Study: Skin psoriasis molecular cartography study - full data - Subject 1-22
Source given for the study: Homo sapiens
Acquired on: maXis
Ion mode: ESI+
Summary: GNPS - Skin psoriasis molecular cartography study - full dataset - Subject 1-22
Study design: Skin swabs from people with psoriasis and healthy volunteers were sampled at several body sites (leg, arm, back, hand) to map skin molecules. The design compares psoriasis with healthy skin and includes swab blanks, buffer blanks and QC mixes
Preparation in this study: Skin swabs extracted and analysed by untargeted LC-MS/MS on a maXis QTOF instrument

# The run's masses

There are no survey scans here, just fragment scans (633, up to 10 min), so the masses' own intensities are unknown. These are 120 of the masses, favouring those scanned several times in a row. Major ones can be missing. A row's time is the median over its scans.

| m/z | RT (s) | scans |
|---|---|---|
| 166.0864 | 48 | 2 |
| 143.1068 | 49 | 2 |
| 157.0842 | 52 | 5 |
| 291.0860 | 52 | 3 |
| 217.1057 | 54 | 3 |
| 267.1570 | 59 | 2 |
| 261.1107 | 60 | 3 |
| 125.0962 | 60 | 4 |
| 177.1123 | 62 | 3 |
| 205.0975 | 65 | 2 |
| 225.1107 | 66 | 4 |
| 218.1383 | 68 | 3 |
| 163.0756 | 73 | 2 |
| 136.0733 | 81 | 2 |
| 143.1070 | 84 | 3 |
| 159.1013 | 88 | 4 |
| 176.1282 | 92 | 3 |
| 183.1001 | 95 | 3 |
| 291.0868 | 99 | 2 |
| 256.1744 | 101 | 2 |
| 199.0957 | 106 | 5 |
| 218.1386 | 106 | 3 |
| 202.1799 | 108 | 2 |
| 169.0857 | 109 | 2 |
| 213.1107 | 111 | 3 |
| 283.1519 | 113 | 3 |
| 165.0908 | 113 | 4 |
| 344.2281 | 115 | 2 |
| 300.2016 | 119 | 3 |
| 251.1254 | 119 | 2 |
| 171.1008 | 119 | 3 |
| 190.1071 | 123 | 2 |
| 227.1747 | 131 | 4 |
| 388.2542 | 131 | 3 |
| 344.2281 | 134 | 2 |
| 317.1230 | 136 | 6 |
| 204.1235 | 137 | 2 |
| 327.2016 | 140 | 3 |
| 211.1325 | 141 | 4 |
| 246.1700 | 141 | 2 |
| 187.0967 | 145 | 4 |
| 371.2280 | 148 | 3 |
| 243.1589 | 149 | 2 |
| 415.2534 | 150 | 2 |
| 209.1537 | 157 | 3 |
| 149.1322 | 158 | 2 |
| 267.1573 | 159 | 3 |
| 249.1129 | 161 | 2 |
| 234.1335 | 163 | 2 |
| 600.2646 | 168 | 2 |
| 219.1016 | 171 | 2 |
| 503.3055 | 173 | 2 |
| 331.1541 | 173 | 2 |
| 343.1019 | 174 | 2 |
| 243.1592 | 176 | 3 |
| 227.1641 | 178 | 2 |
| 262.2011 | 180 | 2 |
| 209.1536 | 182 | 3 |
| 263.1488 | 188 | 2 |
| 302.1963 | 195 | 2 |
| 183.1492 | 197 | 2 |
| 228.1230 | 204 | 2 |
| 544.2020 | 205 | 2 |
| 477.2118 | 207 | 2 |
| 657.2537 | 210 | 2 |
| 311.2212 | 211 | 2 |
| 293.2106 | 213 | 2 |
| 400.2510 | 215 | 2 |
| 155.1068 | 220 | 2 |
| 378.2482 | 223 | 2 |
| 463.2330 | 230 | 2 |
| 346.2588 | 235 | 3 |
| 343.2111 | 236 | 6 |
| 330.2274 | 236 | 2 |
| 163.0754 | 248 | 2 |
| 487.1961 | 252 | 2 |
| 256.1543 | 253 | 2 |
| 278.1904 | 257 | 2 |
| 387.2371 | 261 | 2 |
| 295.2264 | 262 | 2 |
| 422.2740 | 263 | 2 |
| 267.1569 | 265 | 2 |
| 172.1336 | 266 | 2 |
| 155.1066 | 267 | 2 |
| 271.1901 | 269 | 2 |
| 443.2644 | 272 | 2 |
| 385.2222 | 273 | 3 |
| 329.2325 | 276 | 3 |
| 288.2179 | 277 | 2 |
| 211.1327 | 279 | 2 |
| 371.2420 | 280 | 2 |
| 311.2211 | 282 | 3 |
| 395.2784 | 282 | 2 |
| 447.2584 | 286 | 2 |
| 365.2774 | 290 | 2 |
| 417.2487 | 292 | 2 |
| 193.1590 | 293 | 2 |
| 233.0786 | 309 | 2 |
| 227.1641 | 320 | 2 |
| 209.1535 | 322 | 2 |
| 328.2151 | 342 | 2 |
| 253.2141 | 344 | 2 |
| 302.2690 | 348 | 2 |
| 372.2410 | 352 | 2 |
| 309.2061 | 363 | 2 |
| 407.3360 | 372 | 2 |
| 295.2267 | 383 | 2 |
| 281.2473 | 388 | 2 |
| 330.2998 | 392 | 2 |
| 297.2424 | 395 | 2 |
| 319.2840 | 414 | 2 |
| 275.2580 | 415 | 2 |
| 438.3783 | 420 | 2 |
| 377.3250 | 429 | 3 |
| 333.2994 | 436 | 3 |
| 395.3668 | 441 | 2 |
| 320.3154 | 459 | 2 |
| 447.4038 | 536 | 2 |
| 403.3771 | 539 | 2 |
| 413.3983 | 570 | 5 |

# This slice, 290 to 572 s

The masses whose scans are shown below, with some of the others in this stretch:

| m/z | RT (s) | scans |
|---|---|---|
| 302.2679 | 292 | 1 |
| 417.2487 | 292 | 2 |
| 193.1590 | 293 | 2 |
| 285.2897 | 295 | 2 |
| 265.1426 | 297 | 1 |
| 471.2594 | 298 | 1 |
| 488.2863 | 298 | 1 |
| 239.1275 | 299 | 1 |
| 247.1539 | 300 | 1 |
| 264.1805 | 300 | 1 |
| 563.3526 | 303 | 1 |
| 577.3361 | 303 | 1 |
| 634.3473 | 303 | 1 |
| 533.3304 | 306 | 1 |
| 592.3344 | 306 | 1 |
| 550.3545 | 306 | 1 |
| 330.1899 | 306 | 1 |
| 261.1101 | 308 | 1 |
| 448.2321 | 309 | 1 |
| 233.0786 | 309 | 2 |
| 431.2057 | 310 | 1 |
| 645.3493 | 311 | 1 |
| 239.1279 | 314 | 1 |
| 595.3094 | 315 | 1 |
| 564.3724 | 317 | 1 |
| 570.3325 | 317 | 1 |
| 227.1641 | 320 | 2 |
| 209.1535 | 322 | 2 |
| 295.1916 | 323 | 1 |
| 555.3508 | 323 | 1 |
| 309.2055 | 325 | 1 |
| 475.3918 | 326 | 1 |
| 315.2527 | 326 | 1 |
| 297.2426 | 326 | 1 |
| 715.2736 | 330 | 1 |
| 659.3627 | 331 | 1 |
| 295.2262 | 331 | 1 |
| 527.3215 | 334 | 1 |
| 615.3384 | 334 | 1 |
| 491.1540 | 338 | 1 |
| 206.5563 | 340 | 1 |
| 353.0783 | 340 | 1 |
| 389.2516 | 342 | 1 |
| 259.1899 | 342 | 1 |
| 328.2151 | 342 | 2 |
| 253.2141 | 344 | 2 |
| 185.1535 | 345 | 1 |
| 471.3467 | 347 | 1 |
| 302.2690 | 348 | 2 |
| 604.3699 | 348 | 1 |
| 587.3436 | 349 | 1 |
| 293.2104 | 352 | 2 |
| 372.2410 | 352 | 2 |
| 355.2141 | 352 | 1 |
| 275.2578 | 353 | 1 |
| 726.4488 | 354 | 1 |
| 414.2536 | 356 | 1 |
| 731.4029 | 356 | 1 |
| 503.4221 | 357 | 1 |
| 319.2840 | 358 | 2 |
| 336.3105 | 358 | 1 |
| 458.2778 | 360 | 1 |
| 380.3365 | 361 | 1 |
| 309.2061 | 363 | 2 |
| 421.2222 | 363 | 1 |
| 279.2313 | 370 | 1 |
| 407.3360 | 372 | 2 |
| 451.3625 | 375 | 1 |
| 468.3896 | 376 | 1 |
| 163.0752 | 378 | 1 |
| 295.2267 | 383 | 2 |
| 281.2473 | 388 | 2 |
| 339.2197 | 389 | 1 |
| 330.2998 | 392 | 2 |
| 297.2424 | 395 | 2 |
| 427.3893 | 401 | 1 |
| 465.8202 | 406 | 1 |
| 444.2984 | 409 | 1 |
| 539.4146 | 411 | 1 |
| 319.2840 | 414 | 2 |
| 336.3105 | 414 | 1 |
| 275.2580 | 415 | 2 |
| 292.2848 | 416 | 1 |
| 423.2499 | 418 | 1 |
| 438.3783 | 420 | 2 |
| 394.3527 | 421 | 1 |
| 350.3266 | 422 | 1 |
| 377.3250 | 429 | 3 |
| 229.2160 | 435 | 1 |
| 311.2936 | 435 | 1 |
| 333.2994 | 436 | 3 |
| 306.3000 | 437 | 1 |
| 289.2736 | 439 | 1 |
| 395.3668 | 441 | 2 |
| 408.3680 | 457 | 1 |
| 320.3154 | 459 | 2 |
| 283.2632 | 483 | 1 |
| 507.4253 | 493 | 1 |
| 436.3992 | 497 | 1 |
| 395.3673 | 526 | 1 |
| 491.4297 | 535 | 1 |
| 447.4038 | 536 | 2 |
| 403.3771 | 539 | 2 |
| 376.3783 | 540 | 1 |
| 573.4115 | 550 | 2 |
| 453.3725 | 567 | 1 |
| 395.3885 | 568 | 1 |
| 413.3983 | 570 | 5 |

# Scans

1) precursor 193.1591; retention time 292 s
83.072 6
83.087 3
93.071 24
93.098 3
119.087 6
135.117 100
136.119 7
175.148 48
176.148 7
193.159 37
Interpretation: Ion C13H21O+, likely [M+H]+ of C13H20O; structure open.
Peak formulas, by exact mass:
- 193.159 precursor
- 175.148 C13H19+
- 135.117 C10H15+
- 119.087 C9H11+
- 93.071 C7H9+
Candidates for C13H20O [M+H]+, with the chance of each:
- 1-(3-methyl-6-prop-1-en-2-ylcyclohex-2-en-1-yl)propan-2-one, C=C(C)C1CCC(C)=CC1CC(C)=O (0.08)
- CC(=O)CCC1=C(C)C=CCC1(C)C (0.08)
- other (0.84)

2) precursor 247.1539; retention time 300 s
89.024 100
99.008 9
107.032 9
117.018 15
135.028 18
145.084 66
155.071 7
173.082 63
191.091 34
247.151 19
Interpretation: Likely dibutyl (s)-malate, CCCCOC(=O)CC(O)C(=O)OCCCC (C12H22O5, [M+H]+).
Peak formulas, by exact mass:
- 191.091 C8H15O5+
- 173.082 C8H13O4+
- 135.028 C4H7O5+
- 117.018 C4H5O4+
- 99.008 C4H3O3+
- 89.024 C3H5O3+
Candidates for C12H22O5 [M+H]+, with the chance of each:
- dibutyl (s)-malate, CCCCOC(=O)CC(O)C(=O)OCCCC (0.73)
- other (0.27)

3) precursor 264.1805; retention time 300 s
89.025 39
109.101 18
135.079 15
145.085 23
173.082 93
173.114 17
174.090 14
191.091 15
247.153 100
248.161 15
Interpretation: Comes out with scan 2, and the two masses fit one molecule, C12H22O5, as [M+H]+ there and [M+NH4]+ here. So this ion is probably C12H26NO5+.
Peak formulas, by exact mass:
- 247.153 C12H23O5+
- 191.091 C8H15O5+
- 145.085 C7H13O3+
- 109.101 C8H13+
- 89.025 C3H5O3+

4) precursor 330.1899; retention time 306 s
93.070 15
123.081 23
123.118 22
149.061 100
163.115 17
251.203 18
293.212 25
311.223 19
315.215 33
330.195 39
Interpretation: Low-mass fragments fit 123.118 C9H15+, 93.070 C7H9+. No confident formula. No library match.

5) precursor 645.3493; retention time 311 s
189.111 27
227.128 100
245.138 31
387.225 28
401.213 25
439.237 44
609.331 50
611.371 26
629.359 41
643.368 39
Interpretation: Formula only (level 4): C32H43F3N8O3, [M+H]+.
Peak formulas, by exact mass:
- 609.331 C32H40F3N8O+

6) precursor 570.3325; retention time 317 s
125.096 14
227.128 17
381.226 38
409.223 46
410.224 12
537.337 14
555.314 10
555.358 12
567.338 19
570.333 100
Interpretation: No confident formula. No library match.

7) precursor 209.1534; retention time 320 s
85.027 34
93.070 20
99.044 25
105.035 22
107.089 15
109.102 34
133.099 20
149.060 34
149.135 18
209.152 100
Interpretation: Low-mass fragments fit 109.102 C8H13+, 93.070 C7H9+. No confident formula. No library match.

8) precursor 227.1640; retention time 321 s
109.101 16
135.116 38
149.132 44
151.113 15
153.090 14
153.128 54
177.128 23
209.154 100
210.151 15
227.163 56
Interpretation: The ion is C13H23O3+.
Peak formulas, by exact mass:
- 227.163 precursor
- 209.154 C13H21O2+
- 177.128 C12H17O+
- 153.128 C10H17O+
- 153.090 C9H13O2+
- 149.132 C11H17+
- 135.116 C10H15+
- 109.101 C8H13+

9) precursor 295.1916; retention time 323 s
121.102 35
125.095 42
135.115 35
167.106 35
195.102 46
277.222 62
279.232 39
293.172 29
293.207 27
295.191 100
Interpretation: Low-mass fragments fit 121.102 C9H13+. No confident formula. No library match.

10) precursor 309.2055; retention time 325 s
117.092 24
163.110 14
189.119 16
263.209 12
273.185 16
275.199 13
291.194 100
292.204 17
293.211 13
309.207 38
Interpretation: The ion is C18H29O4+.
Peak formulas, by exact mass:
- 309.207 precursor
- 292.204 C18H28O3+•
- 291.194 C18H27O3+
- 273.185 C18H25O2+
- 117.092 C6H13O2+

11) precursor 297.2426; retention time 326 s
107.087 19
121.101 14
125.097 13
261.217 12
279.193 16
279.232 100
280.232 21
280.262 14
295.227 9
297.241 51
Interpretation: The ion is C18H33O3+.
Peak formulas, by exact mass:
- 297.241 precursor
- 279.232 C18H31O2+
- 125.097 C8H13O+
- 121.101 C9H13+
- 107.087 C8H11+

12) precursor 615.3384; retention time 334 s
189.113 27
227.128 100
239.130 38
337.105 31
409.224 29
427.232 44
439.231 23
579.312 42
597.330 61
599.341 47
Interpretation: Losses from the precursor: H2O to 597.330. Ranked ion formulas (unconfirmed): C32H47N4O8+, score 0.20. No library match.

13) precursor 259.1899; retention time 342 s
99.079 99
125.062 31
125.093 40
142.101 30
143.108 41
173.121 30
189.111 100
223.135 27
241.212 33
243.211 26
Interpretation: Low-mass fragments fit 143.108 C8H15O2+. No confident formula. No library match.

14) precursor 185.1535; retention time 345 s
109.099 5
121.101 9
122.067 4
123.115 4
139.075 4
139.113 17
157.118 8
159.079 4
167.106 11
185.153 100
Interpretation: Ion C11H21O2+, likely [M+H]+ of C11H20O2; structure open.

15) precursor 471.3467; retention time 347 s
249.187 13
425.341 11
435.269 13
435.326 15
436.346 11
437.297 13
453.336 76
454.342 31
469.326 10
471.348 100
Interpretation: The ion is C30H47O4+.
Peak formulas, by exact mass:
- 471.348 precursor
- 453.336 C30H45O3+
- 435.326 C30H43O2+
- 425.341 C29H45O2+

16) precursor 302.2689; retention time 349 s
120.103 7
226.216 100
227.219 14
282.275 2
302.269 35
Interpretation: Ion C17H36NO3+, likely [M+H]+ of C17H35NO3; structure open.
Peak formulas, by exact mass:
- 302.269 precursor
- 226.216 C14H28NO+
- 120.103 C5H14NO2+

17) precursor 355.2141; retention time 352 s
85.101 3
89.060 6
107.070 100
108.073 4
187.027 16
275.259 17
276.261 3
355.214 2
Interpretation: Likely 2-(2-dodecoxyethoxy)ethyl hydrogen sulfate, CCCCCCCCCCCCOCCOCCOS(=O)(=O)O or a close isomer (C16H34O6S, [M+H]+). Class: Organic sulfuric acids and derivatives.
Peak formulas, by exact mass:
- 355.214 precursor
- 275.259 C16H35O3+
- 187.027 C4H11O6S+
- 107.070 C4H11O3+
- 89.060 C4H9O2+

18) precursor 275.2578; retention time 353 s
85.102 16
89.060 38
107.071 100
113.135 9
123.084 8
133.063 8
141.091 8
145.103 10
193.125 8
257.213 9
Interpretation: Ion C16H35O3+, likely [M+H]+ of C16H34O3; structure open.
Peak formulas, by exact mass:
- 107.071 C4H11O3+
- 85.102 C6H13+
Candidates for C16H34O3 [M+H]+, with the chance of each:
- 2-(2-dodecoxyethoxy)ethanol, CCCCCCCCCCCCOCCOCCO (0.44)
- other (0.56)

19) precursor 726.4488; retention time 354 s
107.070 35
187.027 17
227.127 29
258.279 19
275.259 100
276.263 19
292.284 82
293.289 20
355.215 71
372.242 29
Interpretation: Appears at about the same time as scan 17, and together they fit one molecule, C16H34O6S, as [M+H]+ there and [2M+NH4]+ here. That would make the ion C32H72NO12S2+.
Peak formulas, by exact mass:
- 275.259 C16H35O3+
- 258.279 C16H36NO+
- 227.127 C12H19O4+
- 187.027 C4H11O6S+
- 107.070 C4H11O3+

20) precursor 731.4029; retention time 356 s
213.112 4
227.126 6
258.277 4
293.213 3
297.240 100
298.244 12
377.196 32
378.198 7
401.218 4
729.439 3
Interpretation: Appears at about the same time as scan 17, and together they fit one molecule, C16H34O6S, as [M+H]+ there and [2M+Na]+ here. So this ion is probably C32H68NaO12S2+.
Peak formulas, by exact mass:
- 297.240 C16H34NaO3+

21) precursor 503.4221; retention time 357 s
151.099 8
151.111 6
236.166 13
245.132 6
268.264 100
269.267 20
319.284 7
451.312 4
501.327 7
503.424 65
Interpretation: Ranked ion formulas (unconfirmed): C31H55N2O3+, score 0.15. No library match.

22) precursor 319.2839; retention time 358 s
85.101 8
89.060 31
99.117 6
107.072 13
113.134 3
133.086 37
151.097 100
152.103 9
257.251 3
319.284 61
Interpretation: The ion is C18H39O4+.
Peak formulas, by exact mass:
- 319.284 precursor
- 151.097 C6H15O4+
- 107.072 C4H11O3+
- 99.117 C7H15+
- 85.101 C6H13+

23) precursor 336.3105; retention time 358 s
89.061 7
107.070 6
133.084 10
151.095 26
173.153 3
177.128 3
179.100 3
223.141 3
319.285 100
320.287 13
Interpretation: Tentative composition C18H42NO4+. Another ion of the same compound would help confirm this.
Peak formulas, by exact mass:
- 319.285 C18H39O4+
- 107.070 C4H11O3+

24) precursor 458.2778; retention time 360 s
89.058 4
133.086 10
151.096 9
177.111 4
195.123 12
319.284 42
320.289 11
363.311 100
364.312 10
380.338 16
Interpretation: Ion C20H44NO8S+, likely [M+NH4]+ of C20H40O8S; structure open. A better scan would help confirm this.
Peak formulas, by exact mass:
- 363.311 C20H43O5+
- 319.284 C18H39O4+
- 195.123 C8H19O5+
- 151.096 C6H15O4+
- 133.086 C6H13O3+
Candidates for C20H40O8S [M+NH4]+, with the chance of each:
- CCCCCCCCCCCCOCCOCCOCCOS(=O)(=O)OC(C)=O (in silico) (0.15)
- other (0.85)

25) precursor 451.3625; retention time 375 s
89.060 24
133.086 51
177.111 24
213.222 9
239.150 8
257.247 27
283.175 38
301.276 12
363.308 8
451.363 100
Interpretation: Ion C24H51O7+, likely [M+H]+ of C24H50O7; structure open.
Peak formulas, by exact mass:
- 451.363 precursor
- 301.276 C18H37O3+
- 283.175 C12H27O7+
- 257.247 C16H33O2+
- 239.150 C10H23O6+
- 213.222 C14H29O+
Candidates for C24H50O7 [M+H]+, with the chance of each:
- Hexaethylene glycol monododecyl ether, CCCCCCCCCCCCOCCOCCOCCOCCOCCOCCO (0.46)
- other (0.54)

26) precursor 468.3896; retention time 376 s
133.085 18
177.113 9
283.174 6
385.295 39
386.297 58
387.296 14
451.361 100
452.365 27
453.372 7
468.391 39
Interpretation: Comes out with scan 25, and the two masses fit one molecule, C24H50O7, as [M+H]+ there and [M+NH4]+ here. [M+NH4]+ of C24H50O7; a weak lead is Hexaethylene glycol monododecyl ether, CCCCCCCCCCCCOCCOCCOCCOCCOCCOCCO or something close to it.

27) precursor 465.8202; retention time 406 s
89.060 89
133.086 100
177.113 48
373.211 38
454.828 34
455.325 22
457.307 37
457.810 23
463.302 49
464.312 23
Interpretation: Low-mass fragments fit 89.060 C4H9O2+. No confident formula. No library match.

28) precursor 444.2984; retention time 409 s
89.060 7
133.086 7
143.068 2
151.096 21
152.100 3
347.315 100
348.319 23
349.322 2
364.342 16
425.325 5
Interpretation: Ion C20H46NO7S+, likely [M+NH4]+ of C20H42O7S; structure open.
Peak formulas, by exact mass:
- 347.315 C20H43O4+
- 151.096 C6H15O4+
- 133.086 C6H13O3+
- 89.060 C4H9O2+
Candidates for C20H42O7S [M+NH4]+, with the chance of each:
- 2-[2-(2-tetradecoxyethoxy)ethoxy]ethyl hydrogen sulfate, CCCCCCCCCCCCCCOCCOCCOCCOS(=O)(=O)O (0.50)
- other (0.50)

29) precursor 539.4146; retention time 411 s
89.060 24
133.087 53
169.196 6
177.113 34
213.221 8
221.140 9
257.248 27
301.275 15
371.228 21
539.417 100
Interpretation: Ion C28H59O9+, likely [M+H]+ of C28H58O9; structure open. Class: Organooxygen compounds.
Peak formulas, by exact mass:
- 539.417 precursor
- 371.228 C16H35O9+
- 301.275 C18H37O3+
- 257.248 C16H33O2+
- 221.140 C10H21O5+
- 213.221 C14H29O+
- 177.113 C8H17O4+
- 169.196 C12H25+
- 133.087 C6H13O3+
- 89.060 C4H9O2+
Candidates for C28H58O9 [M+H]+, with the chance of each:
- Octaethylene glycol monododecyl ether, CCCCCCCCCCCCOCCOCCOCCOCCOCCOCCOCCOCCO (0.50)
- other (0.50)

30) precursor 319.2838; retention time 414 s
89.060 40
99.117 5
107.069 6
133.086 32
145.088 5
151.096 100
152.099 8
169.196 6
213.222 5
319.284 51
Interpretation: The ion is C18H39O4+.
Peak formulas, by exact mass:
- 319.284 precursor
- 213.222 C14H29O+
- 169.196 C12H25+
- 151.096 C6H15O4+
- 107.069 C4H11O3+
- 99.117 C7H15+

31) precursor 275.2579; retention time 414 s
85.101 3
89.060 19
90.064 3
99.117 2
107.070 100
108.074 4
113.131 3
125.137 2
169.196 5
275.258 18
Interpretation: Likely 2-(2-dodecoxyethoxy)ethanol, CCCCCCCCCCCCOCCOCCO or a close isomer (C16H34O3, [M+H]+).
Peak formulas, by exact mass:
- 275.258 precursor
- 169.196 C12H25+
- 107.070 C4H11O3+

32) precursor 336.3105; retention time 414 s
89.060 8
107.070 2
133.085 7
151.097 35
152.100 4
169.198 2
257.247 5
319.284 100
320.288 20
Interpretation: Likely Triethylene Glycol Monododecyl Ether, CCCCCCCCCCCCOCCOCCOCCO or a close isomer (C18H38O4, [M+NH4]+).
Peak formulas, by exact mass:
- 319.284 C18H39O4+
- 257.247 C16H33O2+
- 151.097 C6H15O4+

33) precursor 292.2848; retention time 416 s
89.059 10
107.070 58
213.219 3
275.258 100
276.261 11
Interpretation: Elutes with scan 31, and together they fit one molecule, C16H34O3, as [M+H]+ there and [M+NH4]+ here. So this ion is probably C16H38NO3+.
Peak formulas, by exact mass:
- 275.258 C16H35O3+
- 107.070 C4H11O3+
Candidates for C16H34O3 [M+NH4]+, with the chance of each:
- 2-(2-dodecoxyethoxy)ethanol, CCCCCCCCCCCCOCCOCCO (0.46)
- 2-[2-(10-methylundecoxy)ethoxy]ethanol, CC(C)CCCCCCCCCOCCOCCO (0.03)
- other (0.51)

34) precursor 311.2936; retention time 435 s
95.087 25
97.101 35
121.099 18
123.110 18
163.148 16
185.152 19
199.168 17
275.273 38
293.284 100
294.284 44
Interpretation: The ion is C20H39O2+.
Peak formulas, by exact mass:
- 293.284 C20H37O+
- 275.273 C20H35+
- 163.148 C12H19+
- 97.101 C7H13+
- 95.087 C7H11+

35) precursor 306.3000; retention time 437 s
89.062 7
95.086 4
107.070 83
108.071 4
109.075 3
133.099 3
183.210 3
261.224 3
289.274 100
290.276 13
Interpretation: Ion C17H40NO3+, likely [M+NH4]+ of C17H36O3; structure open.
Peak formulas, by exact mass:
- 289.274 C17H37O3+
- 107.070 C4H11O3+
Candidates for C17H36O3 [M+NH4]+, with the chance of each:
- 2-(2-tridecoxyethoxy)ethanol, CCCCCCCCCCCCCOCCOCCO (0.28)
- 2-[2-(11-methyldodecoxy)ethoxy]ethanol, CC(C)CCCCCCCCCCOCCOCCO (0.05)
- CCC(C)CCCCCCCCCOCCOCCO (in silico) (0.03)
- other (0.64)

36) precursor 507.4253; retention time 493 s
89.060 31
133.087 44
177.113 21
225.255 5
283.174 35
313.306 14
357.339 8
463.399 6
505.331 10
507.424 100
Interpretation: Ion C28H59O7+, likely [M+H]+ of C28H58O7; structure open.
Peak formulas, by exact mass:
- 507.424 precursor
- 463.399 C26H55O6+
- 357.339 C22H45O3+
- 283.174 C12H27O7+
Candidates for C28H58O7 [M+H]+, with the chance of each:
- CCCCCCCCCCCCCCCCOCCOCCOCCOCCOCCOCCO (0.38)
- other (0.62)

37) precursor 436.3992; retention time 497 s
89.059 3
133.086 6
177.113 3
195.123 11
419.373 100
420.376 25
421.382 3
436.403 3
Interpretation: Ion C24H54NO5+, likely [M+NH4]+ of C24H50O5; structure open.
Peak formulas, by exact mass:
- 436.403 precursor
- 419.373 C24H51O5+
- 195.123 C8H19O5+
Candidates for C24H50O5 [M+NH4]+, with the chance of each:
- 2-[2-[2-(2-hexadecoxyethoxy)ethoxy]ethoxy]ethanol, CCCCCCCCCCCCCCCCOCCOCCOCCOCCO (0.50)
- other (0.50)

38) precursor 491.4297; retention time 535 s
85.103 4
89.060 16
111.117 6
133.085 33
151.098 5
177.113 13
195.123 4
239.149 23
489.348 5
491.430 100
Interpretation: Ion C28H59O6+, likely [M+H]+ of C28H58O6; structure open. Class: Organooxygen compounds.
Peak formulas, by exact mass:
- 491.430 precursor
- 239.149 C10H23O6+
- 195.123 C8H19O5+
- 111.117 C8H15+
Candidates for C28H58O6 [M+H]+, with the chance of each:
- 2-[2-[2-[2-(2-octadecoxyethoxy)ethoxy]ethoxy]ethoxy]ethanol, CCCCCCCCCCCCCCCCCCOCCOCCOCCOCCOCCO (0.46)
- other (0.54)

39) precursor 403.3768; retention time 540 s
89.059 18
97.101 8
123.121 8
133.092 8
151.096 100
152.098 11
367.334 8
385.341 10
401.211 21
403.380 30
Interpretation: Ion C24H51O4+, likely [M+H]+ of C24H50O4; structure open. A better scan would help confirm this.
Peak formulas, by exact mass:
- 403.380 precursor
- 151.096 C6H15O4+
- 97.101 C7H13+
Candidates for C24H50O4 [M+H]+, with the chance of each:
- 2-[2-(2-octadecoxyethoxy)ethoxy]ethanol, CCCCCCCCCCCCCCCCCCOCCOCCOCCO (0.31)
- 1-[2-[2-(2-nonoxyethoxy)ethoxy]ethoxy]nonane, CCCCCCCCCOCCOCCOCCOCCCCCCCCC (0.03)
- 1-[2-[2-(2-hexoxyethoxy)ethoxy]ethoxy]dodecane, CCCCCCCCCCCCOCCOCCOCCOCCCCCC (0.03)
- 1-[2-[2-(2-octoxyethoxy)ethoxy]ethoxy]decane, CCCCCCCCCCOCCOCCOCCOCCCCCCCC (0.03)
- other (0.60)

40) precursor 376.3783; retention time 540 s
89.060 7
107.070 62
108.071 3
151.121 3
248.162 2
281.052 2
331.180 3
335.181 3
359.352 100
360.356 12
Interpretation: Losses from the precursor: NH3 to 359.352. Low-mass fragments fit 107.070 C4H11O3+, 89.060 C4H9O2+. No confident formula. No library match.

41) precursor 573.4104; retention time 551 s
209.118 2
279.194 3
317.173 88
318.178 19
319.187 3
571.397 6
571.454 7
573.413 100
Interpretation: Ion C33H58NaO6+, likely [M+Na]+ of C33H58O6; structure open.
Peak formulas, by exact mass:
- 573.413 precursor
- 317.173 C17H26NaO4+

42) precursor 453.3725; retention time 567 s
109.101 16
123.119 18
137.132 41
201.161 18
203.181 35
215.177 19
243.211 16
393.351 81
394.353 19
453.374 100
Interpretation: The ion is C31H49O2+. Class: Prenol lipids.
Peak formulas, by exact mass:
- 453.374 precursor
- 393.351 C29H45+
- 243.211 C18H27+
- 203.181 C15H23+
- 137.132 C10H17+
- 109.101 C8H13+

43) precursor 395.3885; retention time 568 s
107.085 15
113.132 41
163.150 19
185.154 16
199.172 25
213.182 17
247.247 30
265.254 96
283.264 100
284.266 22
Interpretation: Tentative composition C26H51O2+. Class: Fatty Acyls.
Peak formulas, by exact mass:
- 283.264 C18H35O2+
- 265.254 C18H33O+
- 185.154 C11H21O2+
- 113.132 C8H17+
- 107.085 C8H11+

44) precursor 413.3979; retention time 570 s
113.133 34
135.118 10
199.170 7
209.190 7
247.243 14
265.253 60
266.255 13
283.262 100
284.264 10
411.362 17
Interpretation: Ion C26H53O3+, likely [M+H]+ of C26H52O3; structure open.
Peak formulas, by exact mass:
- 283.262 C18H35O2+
- 209.190 C14H25O+
- 199.170 C12H23O2+
- 135.118 C10H15+
- 113.133 C8H17+

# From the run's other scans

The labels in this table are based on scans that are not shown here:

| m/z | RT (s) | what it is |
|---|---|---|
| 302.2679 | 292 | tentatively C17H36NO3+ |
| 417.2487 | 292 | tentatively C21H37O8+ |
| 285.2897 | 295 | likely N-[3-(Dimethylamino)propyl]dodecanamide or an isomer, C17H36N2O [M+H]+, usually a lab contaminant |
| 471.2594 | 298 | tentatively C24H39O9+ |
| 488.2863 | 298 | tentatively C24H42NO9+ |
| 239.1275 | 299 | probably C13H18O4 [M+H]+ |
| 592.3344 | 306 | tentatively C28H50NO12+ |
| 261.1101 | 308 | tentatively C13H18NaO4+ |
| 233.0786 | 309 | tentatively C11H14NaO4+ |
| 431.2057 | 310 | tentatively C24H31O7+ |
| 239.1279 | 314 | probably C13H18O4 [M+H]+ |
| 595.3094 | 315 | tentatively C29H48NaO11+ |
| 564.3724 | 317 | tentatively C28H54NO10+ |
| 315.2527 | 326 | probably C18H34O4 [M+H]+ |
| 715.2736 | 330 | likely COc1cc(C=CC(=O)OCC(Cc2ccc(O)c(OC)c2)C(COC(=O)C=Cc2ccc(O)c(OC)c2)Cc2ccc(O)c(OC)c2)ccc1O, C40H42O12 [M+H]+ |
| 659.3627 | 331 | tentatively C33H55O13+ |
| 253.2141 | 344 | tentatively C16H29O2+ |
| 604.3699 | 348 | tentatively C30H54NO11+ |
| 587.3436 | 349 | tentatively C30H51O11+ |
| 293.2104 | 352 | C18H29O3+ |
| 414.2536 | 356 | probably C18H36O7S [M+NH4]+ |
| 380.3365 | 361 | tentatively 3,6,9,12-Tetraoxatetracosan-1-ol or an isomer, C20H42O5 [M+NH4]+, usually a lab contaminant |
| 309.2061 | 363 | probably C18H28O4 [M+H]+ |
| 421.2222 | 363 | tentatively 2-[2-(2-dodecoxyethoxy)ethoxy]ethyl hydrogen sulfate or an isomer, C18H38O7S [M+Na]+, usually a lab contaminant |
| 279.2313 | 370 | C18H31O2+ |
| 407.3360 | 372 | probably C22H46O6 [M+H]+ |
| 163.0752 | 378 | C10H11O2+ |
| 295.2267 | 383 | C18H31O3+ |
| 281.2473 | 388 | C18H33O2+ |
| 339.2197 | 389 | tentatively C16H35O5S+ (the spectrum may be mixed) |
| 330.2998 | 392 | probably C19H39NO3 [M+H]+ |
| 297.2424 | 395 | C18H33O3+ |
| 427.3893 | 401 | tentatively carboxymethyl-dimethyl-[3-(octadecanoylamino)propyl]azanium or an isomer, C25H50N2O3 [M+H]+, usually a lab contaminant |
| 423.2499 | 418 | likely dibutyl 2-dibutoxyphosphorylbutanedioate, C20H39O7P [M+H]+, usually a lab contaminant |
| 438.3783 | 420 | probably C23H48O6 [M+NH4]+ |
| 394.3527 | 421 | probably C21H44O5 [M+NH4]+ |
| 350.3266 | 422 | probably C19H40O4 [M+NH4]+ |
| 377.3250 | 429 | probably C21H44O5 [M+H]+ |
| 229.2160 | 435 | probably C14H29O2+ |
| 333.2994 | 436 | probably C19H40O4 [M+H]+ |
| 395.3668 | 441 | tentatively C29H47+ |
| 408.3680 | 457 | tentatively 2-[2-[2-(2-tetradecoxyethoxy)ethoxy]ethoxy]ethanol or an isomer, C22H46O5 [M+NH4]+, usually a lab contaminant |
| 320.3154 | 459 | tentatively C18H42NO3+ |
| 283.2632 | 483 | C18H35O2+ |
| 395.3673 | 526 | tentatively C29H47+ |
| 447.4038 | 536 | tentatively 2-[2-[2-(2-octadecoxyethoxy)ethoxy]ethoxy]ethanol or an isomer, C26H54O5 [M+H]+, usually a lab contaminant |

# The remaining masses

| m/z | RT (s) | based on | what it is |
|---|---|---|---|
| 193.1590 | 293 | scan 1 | probably C13H20O [M+H]+ |
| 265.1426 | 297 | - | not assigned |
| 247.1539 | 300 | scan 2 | likely dibutyl (s)-malate, C12H22O5 [M+H]+, usually a lab contaminant |
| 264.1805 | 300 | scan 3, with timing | probably [M+NH4]+ of the molecule that gives 247.1539 (likely dibutyl (s)-malate), usually a lab contaminant |
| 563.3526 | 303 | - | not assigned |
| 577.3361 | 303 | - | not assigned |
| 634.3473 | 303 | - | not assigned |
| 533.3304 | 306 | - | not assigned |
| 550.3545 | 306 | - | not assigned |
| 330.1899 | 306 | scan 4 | not assigned |
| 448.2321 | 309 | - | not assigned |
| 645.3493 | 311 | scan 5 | probably C32H43F3N8O3 [M+H]+ |
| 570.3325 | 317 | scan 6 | not assigned |
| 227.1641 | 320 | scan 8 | C13H23O3+ |
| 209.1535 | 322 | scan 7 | not assigned |
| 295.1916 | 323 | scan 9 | not assigned |
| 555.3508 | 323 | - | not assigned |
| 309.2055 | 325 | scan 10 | C18H29O4+ |
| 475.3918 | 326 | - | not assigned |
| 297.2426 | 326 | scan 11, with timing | probably [M+H-H2O]+ of the molecule that gives 315.2527 (C18H34O4) |
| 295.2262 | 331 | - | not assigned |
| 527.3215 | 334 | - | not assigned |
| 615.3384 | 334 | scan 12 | not assigned |
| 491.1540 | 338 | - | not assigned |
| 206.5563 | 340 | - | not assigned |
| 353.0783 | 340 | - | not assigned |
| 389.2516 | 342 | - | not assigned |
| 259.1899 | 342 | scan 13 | not assigned |
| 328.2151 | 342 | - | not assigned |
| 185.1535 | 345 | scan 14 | probably C11H20O2 [M+H]+ |
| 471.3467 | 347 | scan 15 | C30H47O4+ |
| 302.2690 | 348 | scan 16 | probably C17H35NO3 [M+H]+ |
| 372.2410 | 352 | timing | probably [M+NH4]+ of the molecule that gives 355.2141 (likely 2-(2-dodecoxyethoxy)ethyl hydrogen sulfate or an isomer), usually a lab contaminant |
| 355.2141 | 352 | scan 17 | likely 2-(2-dodecoxyethoxy)ethyl hydrogen sulfate or an isomer, C16H34O6S [M+H]+, usually a lab contaminant |
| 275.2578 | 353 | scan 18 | probably C16H34O3 [M+H]+ |
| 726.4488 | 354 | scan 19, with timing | probably [2M+NH4]+ of the molecule that gives 355.2141 (likely 2-(2-dodecoxyethoxy)ethyl hydrogen sulfate or an isomer), usually a lab contaminant |
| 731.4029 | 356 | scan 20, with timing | probably [2M+Na]+ of the molecule that gives 355.2141 (likely 2-(2-dodecoxyethoxy)ethyl hydrogen sulfate or an isomer), usually a lab contaminant |
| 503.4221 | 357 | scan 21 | not assigned |
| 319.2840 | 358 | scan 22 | C18H39O4+ |
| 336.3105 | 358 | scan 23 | tentatively C18H42NO4+ |
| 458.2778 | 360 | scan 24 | probably C20H40O8S [M+NH4]+ |
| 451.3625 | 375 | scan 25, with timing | probably [M+H]+ of the molecule that gives 468.3896 (tentatively Hexaethylene glycol monododecyl ether or an isomer), usually a lab contaminant |
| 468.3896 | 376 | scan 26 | tentatively Hexaethylene glycol monododecyl ether or an isomer, C24H50O7 [M+NH4]+, usually a lab contaminant |
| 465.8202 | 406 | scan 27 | not assigned |
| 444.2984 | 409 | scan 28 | probably C20H42O7S [M+NH4]+ |
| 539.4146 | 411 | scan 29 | probably C28H58O9 [M+H]+ |
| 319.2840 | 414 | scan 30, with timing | probably [M+H]+ of the molecule that gives 336.3105 (likely Triethylene Glycol Monododecyl Ether or an isomer), usually a lab contaminant |
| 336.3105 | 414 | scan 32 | likely Triethylene Glycol Monododecyl Ether or an isomer, C18H38O4 [M+NH4]+, usually a lab contaminant |
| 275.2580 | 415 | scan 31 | likely 2-(2-dodecoxyethoxy)ethanol or an isomer, C16H34O3 [M+H]+, usually a lab contaminant |
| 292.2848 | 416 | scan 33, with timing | probably [M+NH4]+ of the molecule that gives 275.2580 (likely 2-(2-dodecoxyethoxy)ethanol or an isomer), usually a lab contaminant |
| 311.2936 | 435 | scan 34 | C20H39O2+ |
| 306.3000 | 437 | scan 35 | probably C17H36O3 [M+NH4]+ |
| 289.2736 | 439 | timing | probably [M+H]+ of the molecule that gives 306.3000 (C17H36O3) |
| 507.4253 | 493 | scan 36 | probably C28H58O7 [M+H]+ |
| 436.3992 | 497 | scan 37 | probably C24H50O5 [M+NH4]+ |
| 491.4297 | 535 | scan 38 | probably C28H58O6 [M+H]+ |
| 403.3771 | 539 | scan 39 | probably C24H50O4 [M+H]+ |
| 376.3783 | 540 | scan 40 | not assigned |
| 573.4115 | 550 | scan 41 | probably C33H58O6 [M+Na]+ |
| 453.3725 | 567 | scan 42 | C31H49O2+ |
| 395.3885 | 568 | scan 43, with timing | probably [M+H-H2O]+ of the molecule that gives 413.3983 (C26H52O3) |
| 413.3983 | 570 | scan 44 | probably C26H52O3 [M+H]+ |

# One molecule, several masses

- At 300 s, 2 masses probably come from one molecule, likely dibutyl (s)-malate (C12H22O5), usually a lab contaminant: 247.1539 [M+H]+ and 264.1805 [M+NH4]+.
- At 326 s, 2 masses probably come from one molecule, C18H34O4: 315.2527 [M+H]+ and 297.2426 [M+H-H2O]+.
- At 352 s, 4 masses probably come from one molecule, likely 2-(2-dodecoxyethoxy)ethyl hydrogen sulfate or an isomer (C16H34O6S), usually a lab contaminant: 355.2141 [M+H]+, 372.2410 [M+NH4]+, 731.4029 [2M+Na]+ and 726.4488 [2M+NH4]+.
- At 376 s, 2 masses probably come from one molecule, tentatively Hexaethylene glycol monododecyl ether or an isomer (C24H50O7), usually a lab contaminant: 468.3896 [M+NH4]+ and 451.3625 [M+H]+.
- At 414 s, 2 masses probably come from one molecule, likely Triethylene Glycol Monododecyl Ether or an isomer (C18H38O4), usually a lab contaminant: 336.3105 [M+NH4]+ and 319.2840 [M+H]+.
- At 415 s, 2 masses probably come from one molecule, likely 2-(2-dodecoxyethoxy)ethanol or an isomer (C16H34O3), usually a lab contaminant: 275.2580 [M+H]+ and 292.2848 [M+NH4]+.
- At 437 s, 2 masses probably come from one molecule, C17H36O3: 306.3000 [M+NH4]+ and 289.2736 [M+H]+.
- At 570 s, 2 masses probably come from one molecule, C26H52O3: 413.3983 [M+H]+ and 395.3885 [M+H-H2O]+.